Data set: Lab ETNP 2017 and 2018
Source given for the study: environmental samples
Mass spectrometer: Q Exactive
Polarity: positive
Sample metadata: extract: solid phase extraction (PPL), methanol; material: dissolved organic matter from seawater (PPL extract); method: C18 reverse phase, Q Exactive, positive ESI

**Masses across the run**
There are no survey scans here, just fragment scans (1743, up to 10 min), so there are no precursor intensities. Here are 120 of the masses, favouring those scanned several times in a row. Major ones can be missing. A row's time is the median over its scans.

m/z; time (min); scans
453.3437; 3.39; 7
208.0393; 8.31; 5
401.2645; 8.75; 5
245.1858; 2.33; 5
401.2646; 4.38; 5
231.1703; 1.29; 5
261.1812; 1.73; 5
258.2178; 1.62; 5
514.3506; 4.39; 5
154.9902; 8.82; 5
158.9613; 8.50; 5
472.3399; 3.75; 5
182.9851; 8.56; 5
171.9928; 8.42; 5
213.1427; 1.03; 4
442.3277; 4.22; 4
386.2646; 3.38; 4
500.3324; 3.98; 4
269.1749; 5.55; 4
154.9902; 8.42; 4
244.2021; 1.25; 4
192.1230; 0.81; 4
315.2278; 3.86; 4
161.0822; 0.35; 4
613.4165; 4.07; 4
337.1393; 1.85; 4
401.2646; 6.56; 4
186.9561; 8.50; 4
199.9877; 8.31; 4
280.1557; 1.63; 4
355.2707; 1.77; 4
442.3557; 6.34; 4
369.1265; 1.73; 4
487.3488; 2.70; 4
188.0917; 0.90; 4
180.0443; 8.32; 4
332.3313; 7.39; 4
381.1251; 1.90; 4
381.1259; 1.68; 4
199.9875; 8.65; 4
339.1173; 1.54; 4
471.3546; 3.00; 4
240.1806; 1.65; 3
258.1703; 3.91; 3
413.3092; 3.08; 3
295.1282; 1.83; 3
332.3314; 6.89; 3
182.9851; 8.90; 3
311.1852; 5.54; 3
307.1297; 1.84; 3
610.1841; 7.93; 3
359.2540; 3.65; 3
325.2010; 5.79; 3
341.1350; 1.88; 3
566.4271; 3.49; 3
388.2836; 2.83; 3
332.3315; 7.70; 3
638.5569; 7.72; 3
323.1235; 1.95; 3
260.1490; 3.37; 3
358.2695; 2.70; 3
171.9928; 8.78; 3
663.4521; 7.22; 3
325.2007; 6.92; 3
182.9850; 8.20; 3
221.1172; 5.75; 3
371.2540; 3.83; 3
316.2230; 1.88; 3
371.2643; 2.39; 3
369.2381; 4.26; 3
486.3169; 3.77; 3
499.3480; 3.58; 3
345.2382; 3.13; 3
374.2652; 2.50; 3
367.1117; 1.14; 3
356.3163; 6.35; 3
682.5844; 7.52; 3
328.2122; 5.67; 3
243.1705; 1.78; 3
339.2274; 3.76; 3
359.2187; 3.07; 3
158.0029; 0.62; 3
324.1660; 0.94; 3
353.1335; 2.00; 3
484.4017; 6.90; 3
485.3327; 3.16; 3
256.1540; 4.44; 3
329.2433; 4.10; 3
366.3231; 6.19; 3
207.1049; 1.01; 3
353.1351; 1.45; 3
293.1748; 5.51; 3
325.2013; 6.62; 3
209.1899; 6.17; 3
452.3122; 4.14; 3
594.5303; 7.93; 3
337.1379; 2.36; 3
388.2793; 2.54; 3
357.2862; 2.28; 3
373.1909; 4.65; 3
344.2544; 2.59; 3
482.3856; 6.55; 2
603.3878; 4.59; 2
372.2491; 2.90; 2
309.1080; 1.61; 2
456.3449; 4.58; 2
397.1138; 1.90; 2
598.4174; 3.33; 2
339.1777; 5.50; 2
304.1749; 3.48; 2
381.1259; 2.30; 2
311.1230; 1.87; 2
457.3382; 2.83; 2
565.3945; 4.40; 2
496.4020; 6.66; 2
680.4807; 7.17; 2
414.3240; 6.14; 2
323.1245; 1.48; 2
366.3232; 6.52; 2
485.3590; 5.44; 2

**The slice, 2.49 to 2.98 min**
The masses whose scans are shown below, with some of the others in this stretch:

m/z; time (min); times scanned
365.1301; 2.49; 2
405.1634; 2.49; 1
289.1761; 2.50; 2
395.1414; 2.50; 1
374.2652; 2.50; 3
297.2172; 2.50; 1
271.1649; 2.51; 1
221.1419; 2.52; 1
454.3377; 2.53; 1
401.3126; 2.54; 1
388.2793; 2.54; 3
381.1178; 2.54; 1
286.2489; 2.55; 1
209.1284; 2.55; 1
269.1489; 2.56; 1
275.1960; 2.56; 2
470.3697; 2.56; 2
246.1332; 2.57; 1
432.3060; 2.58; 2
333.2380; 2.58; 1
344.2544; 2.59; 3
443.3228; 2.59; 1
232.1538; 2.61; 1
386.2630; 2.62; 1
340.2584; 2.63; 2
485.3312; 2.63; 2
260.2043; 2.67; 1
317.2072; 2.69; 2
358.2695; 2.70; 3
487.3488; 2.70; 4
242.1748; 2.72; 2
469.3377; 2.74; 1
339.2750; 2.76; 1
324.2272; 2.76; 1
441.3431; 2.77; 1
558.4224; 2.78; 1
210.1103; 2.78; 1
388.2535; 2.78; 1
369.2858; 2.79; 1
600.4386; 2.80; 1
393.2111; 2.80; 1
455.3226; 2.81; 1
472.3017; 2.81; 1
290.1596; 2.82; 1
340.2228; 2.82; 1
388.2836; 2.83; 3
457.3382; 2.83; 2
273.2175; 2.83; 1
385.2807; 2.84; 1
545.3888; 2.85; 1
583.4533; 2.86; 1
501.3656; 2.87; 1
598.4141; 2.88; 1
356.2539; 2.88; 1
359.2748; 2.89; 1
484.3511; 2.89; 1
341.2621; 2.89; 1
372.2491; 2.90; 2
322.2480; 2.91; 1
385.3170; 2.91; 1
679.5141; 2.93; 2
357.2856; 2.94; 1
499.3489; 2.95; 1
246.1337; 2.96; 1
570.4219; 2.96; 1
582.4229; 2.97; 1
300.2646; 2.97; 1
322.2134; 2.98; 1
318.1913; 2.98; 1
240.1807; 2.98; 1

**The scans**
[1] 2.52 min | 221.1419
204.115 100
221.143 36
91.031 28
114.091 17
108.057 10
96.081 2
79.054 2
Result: Likely formula C10H21ClN2O ([M+H]+, ion C10H22ClN2O+).
Annotated peaks: 221.143 C10H22ClN2O+ precursor; 204.115 C10H19ClNO+ (NH3 lost); 114.091 C6H12NO+; 108.057 C4H11ClN+; 91.031 C4H8Cl+
Structure candidates for C10H21ClN2O [M+H]+, most likely first: NCCCCCC(=O)NCCCCCl (in silico) (0.17); none of these (0.83)

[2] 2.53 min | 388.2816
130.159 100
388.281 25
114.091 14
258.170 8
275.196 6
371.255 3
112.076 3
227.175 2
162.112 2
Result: Likely formula C19H37N3O5 ([M+H]+, ion C19H38N3O5+). A better scan would help confirm this.
Annotated peaks: 388.281 C19H38N3O5+ precursor; 275.196 C13H27N2O4+; 258.170 C13H24NO4+; 130.159 C8H20N+; 114.091 C6H12NO+

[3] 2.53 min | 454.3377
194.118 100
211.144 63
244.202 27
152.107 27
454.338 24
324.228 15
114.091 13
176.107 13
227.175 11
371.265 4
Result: Fragments with one fitting formula: 152.107 C9H14NO+, 114.091 C6H12NO+. No formula scored well. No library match.

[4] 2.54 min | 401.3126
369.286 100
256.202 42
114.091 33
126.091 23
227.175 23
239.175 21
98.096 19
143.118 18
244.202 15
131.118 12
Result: Likely formula C20H40N4O4 ([M+H]+, ion C20H41N4O4+).
Annotated peaks: 369.286 C19H37N4O3+ (CH4O lost); 256.202 C13H26N3O2+; 244.202 C12H26N3O2+; 239.175 C13H23N2O2+; 227.175 C12H23N2O2+; 143.118 C7H15N2O+; 131.118 C6H15N2O+; 126.091 C7H12NO+; 114.091 C6H12NO+; 98.096 C6H12N+

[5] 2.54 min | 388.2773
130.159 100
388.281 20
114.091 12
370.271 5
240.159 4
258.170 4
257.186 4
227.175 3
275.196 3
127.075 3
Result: Fragments with one fitting formula: 130.159 C8H20N+, 114.091 C6H12NO+. No formula scored well. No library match.

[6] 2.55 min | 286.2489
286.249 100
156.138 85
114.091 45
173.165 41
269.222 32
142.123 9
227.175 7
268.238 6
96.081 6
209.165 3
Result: Likely formula C15H31N3O2 ([M+H]+, ion C15H32N3O2+).
Annotated peaks: 286.249 C15H32N3O2+ precursor; 269.222 C15H29N2O2+ (NH3 lost); 268.238 C15H30N3O+ (H2O lost); 227.175 C12H23N2O2+ (C3H9N lost); 173.165 C9H21N2O+; 156.138 C9H18NO+; 142.123 C8H16NO+; 114.091 C6H12NO+; 96.081 C6H10N+

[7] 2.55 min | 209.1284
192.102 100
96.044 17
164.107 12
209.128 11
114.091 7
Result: Ion formula C11H17N2O2+; adduct and structure open.
Annotated peaks: 209.128 C11H17N2O2+ precursor; 192.102 C11H14NO2+ (NH3 lost); 164.107 C10H14NO+ (CH3NO lost); 114.091 C6H12NO+ (C5H5NO lost); 96.044 C5H6NO+

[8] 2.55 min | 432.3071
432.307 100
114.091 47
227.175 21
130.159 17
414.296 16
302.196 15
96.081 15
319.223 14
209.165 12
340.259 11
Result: Likely formula C21H41N3O6 ([M+H]+, ion C21H42N3O6+).
Annotated peaks: 432.307 C21H42N3O6+ precursor; 414.296 C21H40N3O5+ (H2O lost); 340.259 C18H34N3O3+ (C3H8O3 lost); 319.223 C15H31N2O5+; 302.196 C15H28NO5+; 227.175 C12H23N2O2+; 209.165 C12H21N2O+; 130.159 C8H20N+; 114.091 C6H12NO+; 96.081 C6H10N+

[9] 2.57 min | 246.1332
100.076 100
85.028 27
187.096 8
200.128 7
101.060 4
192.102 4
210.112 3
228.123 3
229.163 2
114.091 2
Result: Ion formula C11H20NO5+; adduct and structure open.
Annotated peaks: 200.128 C10H18NO3+ (CH2O2 lost); 192.102 C11H14NO2+ (3 H2O lost); 187.096 C9H15O4+ (C2H5NO lost); 101.060 C5H9O2+; 100.076 C5H10NO+; 85.028 C4H5O2+

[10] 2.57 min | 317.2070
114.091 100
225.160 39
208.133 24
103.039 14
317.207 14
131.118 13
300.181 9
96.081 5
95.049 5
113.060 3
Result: Likely formula C15H28N2O5 ([M+H]+, ion C15H29N2O5+).
Annotated peaks: 317.207 C15H29N2O5+ precursor; 300.181 C15H26NO5+ (NH3 lost); 225.160 C12H21N2O2+ (C3H8O3 lost); 208.133 C12H18NO2+; 131.118 C6H15N2O+; 114.091 C6H12NO+; 103.039 C4H7O3+; 96.081 C6H10N+; 95.049 C6H7O+

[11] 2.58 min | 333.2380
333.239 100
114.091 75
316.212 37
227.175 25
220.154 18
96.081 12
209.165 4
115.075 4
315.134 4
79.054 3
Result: Likely formula C16H32N2O5 ([M+H]+, ion C16H33N2O5+).
Annotated peaks: 333.239 C16H33N2O5+ precursor; 316.212 C16H30NO5+ (NH3 lost); 227.175 C12H23N2O2+; 220.154 C10H22NO4+; 115.075 C6H11O2+; 114.091 C6H12NO+; 96.081 C6H10N+; 79.054 C6H7+
Structure candidates for C16H32N2O5 [M+H]+, most likely first: NCCCCCC(=O)NCCCCCC(=O)OCCOCCO (in silico) (0.21); none of these (0.79)

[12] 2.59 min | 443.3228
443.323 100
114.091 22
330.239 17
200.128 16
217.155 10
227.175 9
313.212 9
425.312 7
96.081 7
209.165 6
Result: Likely formula C22H42N4O5 ([M+H]+, ion C22H43N4O5+).
Annotated peaks: 443.323 C22H43N4O5+ precursor; 425.312 C22H41N4O4+ (H2O lost); 330.239 C16H32N3O4+; 313.212 C16H29N2O4+; 227.175 C12H23N2O2+; 217.155 C10H21N2O3+; 209.165 C12H21N2O+; 200.128 C10H18NO3+; 114.091 C6H12NO+; 96.081 C6H10N+
Structure candidates for C22H42N4O5 [M+H]+, most likely first: NCCCCCC(=O)NCCCCCC(=O)NCCCCCC(=O)NCCCC(=O)O (in silico) (0.21); none of these (0.79)

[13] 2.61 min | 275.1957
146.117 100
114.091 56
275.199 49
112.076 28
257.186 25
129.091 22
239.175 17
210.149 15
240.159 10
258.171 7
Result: Ion formula C13H27N2O4+; adduct and structure open.
Annotated peaks: 275.199 C13H27N2O4+ precursor; 258.171 C13H24NO4+ (NH3 lost); 257.186 C13H25N2O3+ (H2O lost); 240.159 C13H22NO3+ (H2O + NH3 lost); 239.175 C13H23N2O2+ (2 H2O lost); 210.149 C12H20NO2+; 146.117 C7H16NO2+; 129.091 C7H13O2+; 114.091 C6H12NO+; 112.076 C6H10NO+

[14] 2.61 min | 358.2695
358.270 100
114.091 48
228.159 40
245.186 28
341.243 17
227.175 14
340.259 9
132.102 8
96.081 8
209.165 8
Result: Likely 6-[6-(6-aminohexanoylamino)hexanoylamino]hexanoic acid, NCCCCCC(=O)NCCCCCC(=O)NCCCCCC(=O)O (C18H35N3O4, [M+H]+).
Annotated peaks: 358.270 C18H36N3O4+ precursor; 341.243 C18H33N2O4+ (NH3 lost); 340.259 C18H34N3O3+ (H2O lost); 245.186 C12H25N2O3+; 228.159 C12H22NO3+; 227.175 C12H23N2O2+; 209.165 C12H21N2O+; 132.102 C6H14NO2+; 114.091 C6H12NO+; 96.081 C6H10N+
Structure candidates for C18H35N3O4 [M+H]+, most likely first: 6-[6-(6-aminohexanoylamino)hexanoylamino]hexanoic acid, NCCCCCC(=O)NCCCCCC(=O)NCCCCCC(=O)O (0.71); none of these (0.29)

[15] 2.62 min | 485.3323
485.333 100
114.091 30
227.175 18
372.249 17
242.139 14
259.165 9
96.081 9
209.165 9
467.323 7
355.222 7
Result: Likely formula C24H44N4O6 ([M+H]+, ion C24H45N4O6+).
Annotated peaks: 485.333 C24H45N4O6+ precursor; 467.323 C24H43N4O5+ (H2O lost); 372.249 C18H34N3O5+; 355.222 C18H31N2O5+; 259.165 C12H23N2O4+; 242.139 C12H20NO4+; 227.175 C12H23N2O2+; 209.165 C12H21N2O+; 114.091 C6H12NO+; 96.081 C6H10N+

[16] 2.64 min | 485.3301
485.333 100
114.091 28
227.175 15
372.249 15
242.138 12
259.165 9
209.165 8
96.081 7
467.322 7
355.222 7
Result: Likely formula C24H44N4O6 ([M+H]+, ion C24H45N4O6+).
Annotated peaks: 485.333 C24H45N4O6+ precursor; 467.322 C24H43N4O5+ (H2O lost); 372.249 C18H34N3O5+; 355.222 C18H31N2O5+; 259.165 C12H23N2O4+; 242.138 C12H20NO4+; 227.175 C12H23N2O2+; 209.165 C12H21N2O+; 114.091 C6H12NO+; 96.081 C6H10N+

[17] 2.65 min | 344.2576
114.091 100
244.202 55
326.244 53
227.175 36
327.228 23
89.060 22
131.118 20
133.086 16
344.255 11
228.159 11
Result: Fragments with one fitting formula: 114.091 C6H12NO+, 89.060 C4H9O2+. Commonly read as 89.060 (polyethylene glycol unit), though other structures fit. No formula scored well. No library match.

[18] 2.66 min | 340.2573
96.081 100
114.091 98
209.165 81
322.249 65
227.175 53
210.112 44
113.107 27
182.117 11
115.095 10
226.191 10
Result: Likely formula C18H33N3O3 ([M+H]+, ion C18H34N3O3+).
Annotated peaks: 322.249 C18H32N3O2+ (H2O lost); 227.175 C12H23N2O2+; 226.191 C12H24N3O+; 210.112 C11H16NO3+; 209.165 C12H21N2O+; 182.117 C10H16NO2+; 114.091 C6H12NO+; 113.107 C6H13N2+; 96.081 C6H10N+
Structure candidates, most likely first: O=C1CCCCCNC(=O)CCCCCNC(=O)CCCCCN1 as [M+H]+ (0.52); 6-[6-(6-aminohexanoylamino)hexanoylamino]hexanoic acid, NCCCCCC(=O)NCCCCCC(=O)NCCCCCC(=O)O as [M+H-H2O]+ (0.04); none of these (0.44)

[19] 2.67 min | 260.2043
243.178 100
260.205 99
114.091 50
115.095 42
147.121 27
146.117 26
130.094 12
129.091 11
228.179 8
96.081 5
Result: Mass differences fit NH3 to 243.178. Fragments with one fitting formula: 114.091 C6H12NO+. No formula scored well. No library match.

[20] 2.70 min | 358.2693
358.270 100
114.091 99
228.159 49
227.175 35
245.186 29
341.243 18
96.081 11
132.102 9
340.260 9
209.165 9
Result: Likely 6-[6-(6-aminohexanoylamino)hexanoylamino]hexanoic acid, NCCCCCC(=O)NCCCCCC(=O)NCCCCCC(=O)O (C18H35N3O4, [M+H]+).
Annotated peaks: 358.270 C18H36N3O4+ precursor; 341.243 C18H33N2O4+ (NH3 lost); 340.260 C18H34N3O3+ (H2O lost); 245.186 C12H25N2O3+; 228.159 C12H22NO3+; 227.175 C12H23N2O2+; 209.165 C12H21N2O+; 132.102 C6H14NO2+; 114.091 C6H12NO+; 96.081 C6H10N+
Structure candidates for C18H35N3O4 [M+H]+, most likely first: 6-[6-(6-aminohexanoylamino)hexanoylamino]hexanoic acid, NCCCCCC(=O)NCCCCCC(=O)NCCCCCC(=O)O (0.71); none of these (0.29)

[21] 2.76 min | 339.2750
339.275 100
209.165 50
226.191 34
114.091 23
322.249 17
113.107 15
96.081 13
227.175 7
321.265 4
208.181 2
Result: Ion formula probably C18H35N4O2+.
Annotated peaks: 339.275 C18H35N4O2+ precursor; 322.249 C18H32N3O2+ (NH3 lost); 321.265 C18H33N4O+ (H2O lost); 227.175 C12H23N2O2+; 226.191 C12H24N3O+; 209.165 C12H21N2O+; 208.181 C12H22N3+; 114.091 C6H12NO+; 113.107 C6H13N2+; 96.081 C6H10N+

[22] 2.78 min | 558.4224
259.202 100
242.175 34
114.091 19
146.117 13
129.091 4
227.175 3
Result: Fragments with one fitting formula: 146.117 C7H16NO2+, 114.091 C6H12NO+. No formula scored well. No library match.

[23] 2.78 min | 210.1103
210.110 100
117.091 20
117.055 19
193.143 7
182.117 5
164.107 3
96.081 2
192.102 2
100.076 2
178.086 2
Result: Ion formula probably C9H17NNaO3+. Another ion of the same compound would help confirm this.
Annotated peaks: 210.110 C9H17NNaO3+ precursor; 117.091 C6H13O2+ (C3H4NNaO lost); 117.055 C5H9O3+ (C4H8NNa lost); 100.076 C5H10NO+; 96.081 C6H10N+

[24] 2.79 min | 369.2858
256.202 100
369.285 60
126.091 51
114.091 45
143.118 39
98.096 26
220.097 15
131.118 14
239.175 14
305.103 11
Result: Fragments with one fitting formula: 143.118 C7H15N2O+, 131.118 C6H15N2O+, 126.091 C7H12NO+, 114.091 C6H12NO+, 98.096 C6H12N+. Tentative formulas, best first: C19H37N4O3+, score 0.25. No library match.

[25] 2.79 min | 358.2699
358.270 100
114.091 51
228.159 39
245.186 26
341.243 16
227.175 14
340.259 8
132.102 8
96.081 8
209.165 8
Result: Ion formula C18H36N3O4+; adduct and structure open.
Annotated peaks: 358.270 C18H36N3O4+ precursor; 341.243 C18H33N2O4+ (NH3 lost); 340.259 C18H34N3O3+ (H2O lost); 245.186 C12H25N2O3+; 228.159 C12H22NO3+; 227.175 C12H23N2O2+; 209.165 C12H21N2O+; 132.102 C6H14NO2+; 114.091 C6H12NO+; 96.081 C6H10N+

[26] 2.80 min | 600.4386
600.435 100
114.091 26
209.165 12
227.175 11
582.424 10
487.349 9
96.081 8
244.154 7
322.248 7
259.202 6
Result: Ion formula probably C35H58N3O5+.
Annotated peaks: 600.435 C35H58N3O5+ precursor; 582.424 C35H56N3O4+ (H2O lost); 322.248 C18H32N3O2+; 259.202 C13H27N2O3+; 244.154 C12H22NO4+; 227.175 C12H23N2O2+; 209.165 C12H21N2O+; 114.091 C6H12NO+; 96.081 C6H10N+

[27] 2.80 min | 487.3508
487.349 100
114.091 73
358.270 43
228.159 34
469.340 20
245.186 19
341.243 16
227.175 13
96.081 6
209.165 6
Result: Likely formula C24H46N4O6 ([M+H]+, ion C24H47N4O6+).
Annotated peaks: 487.349 C24H47N4O6+ precursor; 469.340 C24H45N4O5+ (H2O lost); 358.270 C18H36N3O4+; 341.243 C18H33N2O4+; 245.186 C12H25N2O3+; 228.159 C12H22NO3+; 227.175 C12H23N2O2+; 209.165 C12H21N2O+; 114.091 C6H12NO+; 96.081 C6H10N+

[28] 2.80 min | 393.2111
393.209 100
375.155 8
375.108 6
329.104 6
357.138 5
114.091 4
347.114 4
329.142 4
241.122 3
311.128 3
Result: Ion formula probably C16H34NaO9+. Another ion of the same compound would help confirm this.

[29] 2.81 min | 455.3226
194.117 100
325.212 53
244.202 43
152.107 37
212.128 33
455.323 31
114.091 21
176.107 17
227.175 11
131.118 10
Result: Tentative formulas, best first: C23H43N4O5+, score 0.62. The first would be C23H42N4O5 as [M+H]+. Assuming C23H43N4O5+: peaks explained: 325.212 C17H29N2O4+, 244.202 C12H26N3O2+, 227.175 C12H23N2O2+, 212.128 C11H18NO3+, 194.117 C11H16NO2+, 176.107 C11H14NO+, 152.107 C9H14NO+, 131.118 C6H15N2O+, 114.091 C6H12NO+. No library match.

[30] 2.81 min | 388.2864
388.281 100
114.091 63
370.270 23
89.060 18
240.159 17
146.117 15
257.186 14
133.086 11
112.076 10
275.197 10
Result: Fragments with one fitting formula: 146.117 C7H16NO2+, 114.091 C6H12NO+, 112.076 C6H10NO+, 89.060 C4H9O2+. Commonly read as 89.060 (polyethylene glycol unit), though other structures fit. No formula scored well. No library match.

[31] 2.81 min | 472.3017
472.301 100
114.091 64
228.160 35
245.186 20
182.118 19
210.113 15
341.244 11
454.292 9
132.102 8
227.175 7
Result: Likely formula C23H41N3O7 ([M+H]+, ion C23H42N3O7+).
Annotated peaks: 472.301 C23H42N3O7+ precursor; 454.292 C23H40N3O6+ (H2O lost); 341.244 C18H33N2O4+; 245.186 C12H25N2O3+; 228.160 C12H22NO3+; 227.175 C12H23N2O2+; 210.113 C11H16NO3+; 182.118 C10H16NO2+; 132.102 C6H14NO2+; 114.091 C6H12NO+

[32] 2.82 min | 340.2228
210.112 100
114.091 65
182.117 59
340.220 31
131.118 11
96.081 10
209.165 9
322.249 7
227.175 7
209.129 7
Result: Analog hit: a known compound | CC(=O)NCCCCNCc1ccc(CO)o1 | [M+H]+ | delta +99.0684 | +C5H9NO. Formula C17H29N3O4, [M+H]+. The link is tentative.
Annotated peaks: 340.220 C17H30N3O4+ precursor; 210.112 C11H16NO3+; 209.129 C11H17N2O2+; 182.117 C10H16NO2+; 131.118 C6H15N2O+; 114.091 C6H12NO+

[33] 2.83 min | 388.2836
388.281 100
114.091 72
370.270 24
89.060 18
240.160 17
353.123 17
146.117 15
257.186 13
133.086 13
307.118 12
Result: Fragments with one fitting formula: 133.086 C6H13O3+, 114.091 C6H12NO+, 89.060 C4H9O2+. Commonly read as 133.086 (polyethylene glycol unit), 89.060 (polyethylene glycol unit), though other structures fit. No formula scored well. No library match.

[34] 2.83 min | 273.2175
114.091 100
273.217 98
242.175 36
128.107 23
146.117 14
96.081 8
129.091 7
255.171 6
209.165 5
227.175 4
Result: Likely formula C14H28N2O3 ([M+H]+, ion C14H29N2O3+).
Annotated peaks: 273.217 C14H29N2O3+ precursor; 242.175 C13H24NO3+ (CH5N lost); 227.175 C12H23N2O2+ (C2H6O lost); 209.165 C12H21N2O+; 146.117 C7H16NO2+; 129.091 C7H13O2+; 128.107 C7H14NO+; 114.091 C6H12NO+; 96.081 C6H10N+
Structure candidates for C14H28N2O3 [M+H]+, most likely first: CNCCCCCC(=O)NCCCCCC(=O)OC (in silico) (0.08); NCCCCCCCC(=O)NCCCCCC(=O)O (in silico) (0.03); NCCCCCC(=O)NCCCCCCCC(=O)O (in silico) (0.03); none of these (0.86)

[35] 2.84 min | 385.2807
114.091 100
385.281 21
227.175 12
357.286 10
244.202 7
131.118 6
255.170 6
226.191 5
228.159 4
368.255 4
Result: Likely formula C19H36N4O4 ([M+H]+, ion C19H37N4O4+).
Annotated peaks: 385.281 C19H37N4O4+ precursor; 357.286 C18H37N4O3+ (CO lost); 255.170 C13H23N2O3+; 244.202 C12H26N3O2+; 227.175 C12H23N2O2+; 226.191 C12H24N3O+; 131.118 C6H15N2O+; 114.091 C6H12NO+
Structure candidates for C19H36N4O4 [M+H]+, most likely first: NC(=O)CCCCCNC(=O)CCCCCNC(=O)CCCCCNC=O (in silico) (0.13); none of these (0.87)

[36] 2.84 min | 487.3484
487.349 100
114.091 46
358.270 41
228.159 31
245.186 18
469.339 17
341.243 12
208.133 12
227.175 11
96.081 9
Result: Likely formula C24H46N4O6 ([M+H]+, ion C24H47N4O6+).
Annotated peaks: 487.349 C24H47N4O6+ precursor; 469.339 C24H45N4O5+ (H2O lost); 358.270 C18H36N3O4+; 341.243 C18H33N2O4+; 245.186 C12H25N2O3+; 228.159 C12H22NO3+; 227.175 C12H23N2O2+; 208.133 C12H18NO2+; 114.091 C6H12NO+; 96.081 C6H10N+

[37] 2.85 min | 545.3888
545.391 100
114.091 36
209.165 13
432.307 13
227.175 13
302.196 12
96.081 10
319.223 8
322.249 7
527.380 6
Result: Likely formula C27H52N4O7 ([M+H]+, ion C27H53N4O7+).
Annotated peaks: 545.391 C27H53N4O7+ precursor; 527.380 C27H51N4O6+ (H2O lost); 432.307 C21H42N3O6+; 322.249 C18H32N3O2+; 319.223 C15H31N2O5+; 302.196 C15H28NO5+; 227.175 C12H23N2O2+; 209.165 C12H21N2O+; 114.091 C6H12NO+; 96.081 C6H10N+

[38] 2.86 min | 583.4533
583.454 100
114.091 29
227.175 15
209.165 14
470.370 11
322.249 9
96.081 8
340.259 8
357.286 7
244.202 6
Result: Likely formula C30H58N6O5 ([M+H]+, ion C30H59N6O5+).
Annotated peaks: 583.454 C30H59N6O5+ precursor; 470.370 C24H48N5O4+; 357.286 C18H37N4O3+; 340.259 C18H34N3O3+; 322.249 C18H32N3O2+; 244.202 C12H26N3O2+; 227.175 C12H23N2O2+; 209.165 C12H21N2O+; 114.091 C6H12NO+; 96.081 C6H10N+

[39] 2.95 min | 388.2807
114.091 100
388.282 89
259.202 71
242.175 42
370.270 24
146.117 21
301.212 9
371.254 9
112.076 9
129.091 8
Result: Likely formula C19H37N3O5 ([M+H]+, ion C19H38N3O5+).
Annotated peaks: 388.282 C19H38N3O5+ precursor; 371.254 C19H35N2O5+ (NH3 lost); 370.270 C19H36N3O4+ (H2O lost); 301.212 C15H29N2O4+ (C4H9NO lost); 259.202 C13H27N2O3+; 242.175 C13H24NO3+; 146.117 C7H16NO2+; 129.091 C7H13O2+; 114.091 C6H12NO+; 112.076 C6H10NO+

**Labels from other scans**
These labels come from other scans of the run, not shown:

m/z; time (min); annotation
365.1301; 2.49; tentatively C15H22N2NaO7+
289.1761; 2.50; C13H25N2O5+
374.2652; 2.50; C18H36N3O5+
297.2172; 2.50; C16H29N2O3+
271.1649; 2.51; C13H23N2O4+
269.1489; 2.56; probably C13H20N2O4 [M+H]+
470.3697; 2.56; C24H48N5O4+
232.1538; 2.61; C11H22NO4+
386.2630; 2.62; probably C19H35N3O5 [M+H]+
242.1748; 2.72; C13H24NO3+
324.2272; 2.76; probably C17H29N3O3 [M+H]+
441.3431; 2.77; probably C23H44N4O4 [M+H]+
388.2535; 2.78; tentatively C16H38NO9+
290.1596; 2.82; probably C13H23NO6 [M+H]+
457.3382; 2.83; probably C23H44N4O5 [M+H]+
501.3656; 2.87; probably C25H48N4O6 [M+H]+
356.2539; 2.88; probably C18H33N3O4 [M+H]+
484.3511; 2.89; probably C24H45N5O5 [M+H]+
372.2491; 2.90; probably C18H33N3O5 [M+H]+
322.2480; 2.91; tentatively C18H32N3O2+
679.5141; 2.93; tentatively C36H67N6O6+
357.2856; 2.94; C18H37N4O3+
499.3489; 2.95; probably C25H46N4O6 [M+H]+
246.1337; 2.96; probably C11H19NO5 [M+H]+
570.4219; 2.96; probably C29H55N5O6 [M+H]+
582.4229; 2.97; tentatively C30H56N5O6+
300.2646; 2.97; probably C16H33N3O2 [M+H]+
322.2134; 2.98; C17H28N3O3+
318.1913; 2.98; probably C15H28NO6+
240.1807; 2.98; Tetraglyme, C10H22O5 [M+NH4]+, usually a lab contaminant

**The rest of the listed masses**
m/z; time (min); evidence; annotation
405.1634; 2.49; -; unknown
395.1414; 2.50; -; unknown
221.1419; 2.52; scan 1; probably C10H21ClN2O [M+H]+
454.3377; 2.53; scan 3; unknown
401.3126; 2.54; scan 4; probably C20H40N4O4 [M+H]+
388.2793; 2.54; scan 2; probably C19H37N3O5 [M+H]+
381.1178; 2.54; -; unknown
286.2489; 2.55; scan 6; probably C15H31N3O2 [M+H]+
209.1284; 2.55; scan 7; C11H17N2O2+
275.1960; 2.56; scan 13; C13H27N2O4+
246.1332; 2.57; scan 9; C11H20NO5+
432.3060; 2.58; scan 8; probably C21H41N3O6 [M+H]+
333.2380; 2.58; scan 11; probably C16H32N2O5 [M+H]+
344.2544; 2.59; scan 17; unknown
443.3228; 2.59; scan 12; probably C22H42N4O5 [M+H]+
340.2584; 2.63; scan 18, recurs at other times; probably C18H33N3O3 [M+H]+ (perhaps background, or a peak's tail)
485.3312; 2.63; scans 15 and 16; probably C24H44N4O6 [M+H]+
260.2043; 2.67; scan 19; unknown
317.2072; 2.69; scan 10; probably C15H28N2O5 [M+H]+
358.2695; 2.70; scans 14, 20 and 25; likely 6-[6-(6-aminohexanoylamino)hexanoylamino]hexanoic acid, C18H35N3O4 [M+H]+, usually a lab contaminant
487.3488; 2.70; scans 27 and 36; probably C24H46N4O6 [M+H]+
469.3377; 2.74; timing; probably [M+H-H2O]+ of the molecule that gives 487.3488 (C24H46N4O6)
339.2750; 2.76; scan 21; tentatively C18H35N4O2+
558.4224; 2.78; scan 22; unknown
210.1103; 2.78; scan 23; tentatively C9H17NNaO3+
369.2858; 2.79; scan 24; unknown
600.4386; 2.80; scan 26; tentatively C35H58N3O5+
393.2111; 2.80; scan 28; tentatively C16H34NaO9+
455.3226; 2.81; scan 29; unknown
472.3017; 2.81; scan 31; probably C23H41N3O7 [M+H]+
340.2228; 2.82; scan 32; probably C17H29N3O4 [M+H]+
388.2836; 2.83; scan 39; probably C19H37N3O5 [M+H]+
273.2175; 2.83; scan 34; probably C14H28N2O3 [M+H]+
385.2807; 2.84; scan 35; probably C19H36N4O4 [M+H]+
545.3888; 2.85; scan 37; probably C27H52N4O7 [M+H]+
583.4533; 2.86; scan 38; probably C30H58N6O5 [M+H]+
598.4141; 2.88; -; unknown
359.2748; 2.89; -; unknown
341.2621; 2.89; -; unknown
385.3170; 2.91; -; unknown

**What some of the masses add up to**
- At 2.70 min, 2 masses probably come from one molecule, C24H46N4O6: 487.3488 [M+H]+ and 469.3377 [M+H-H2O]+.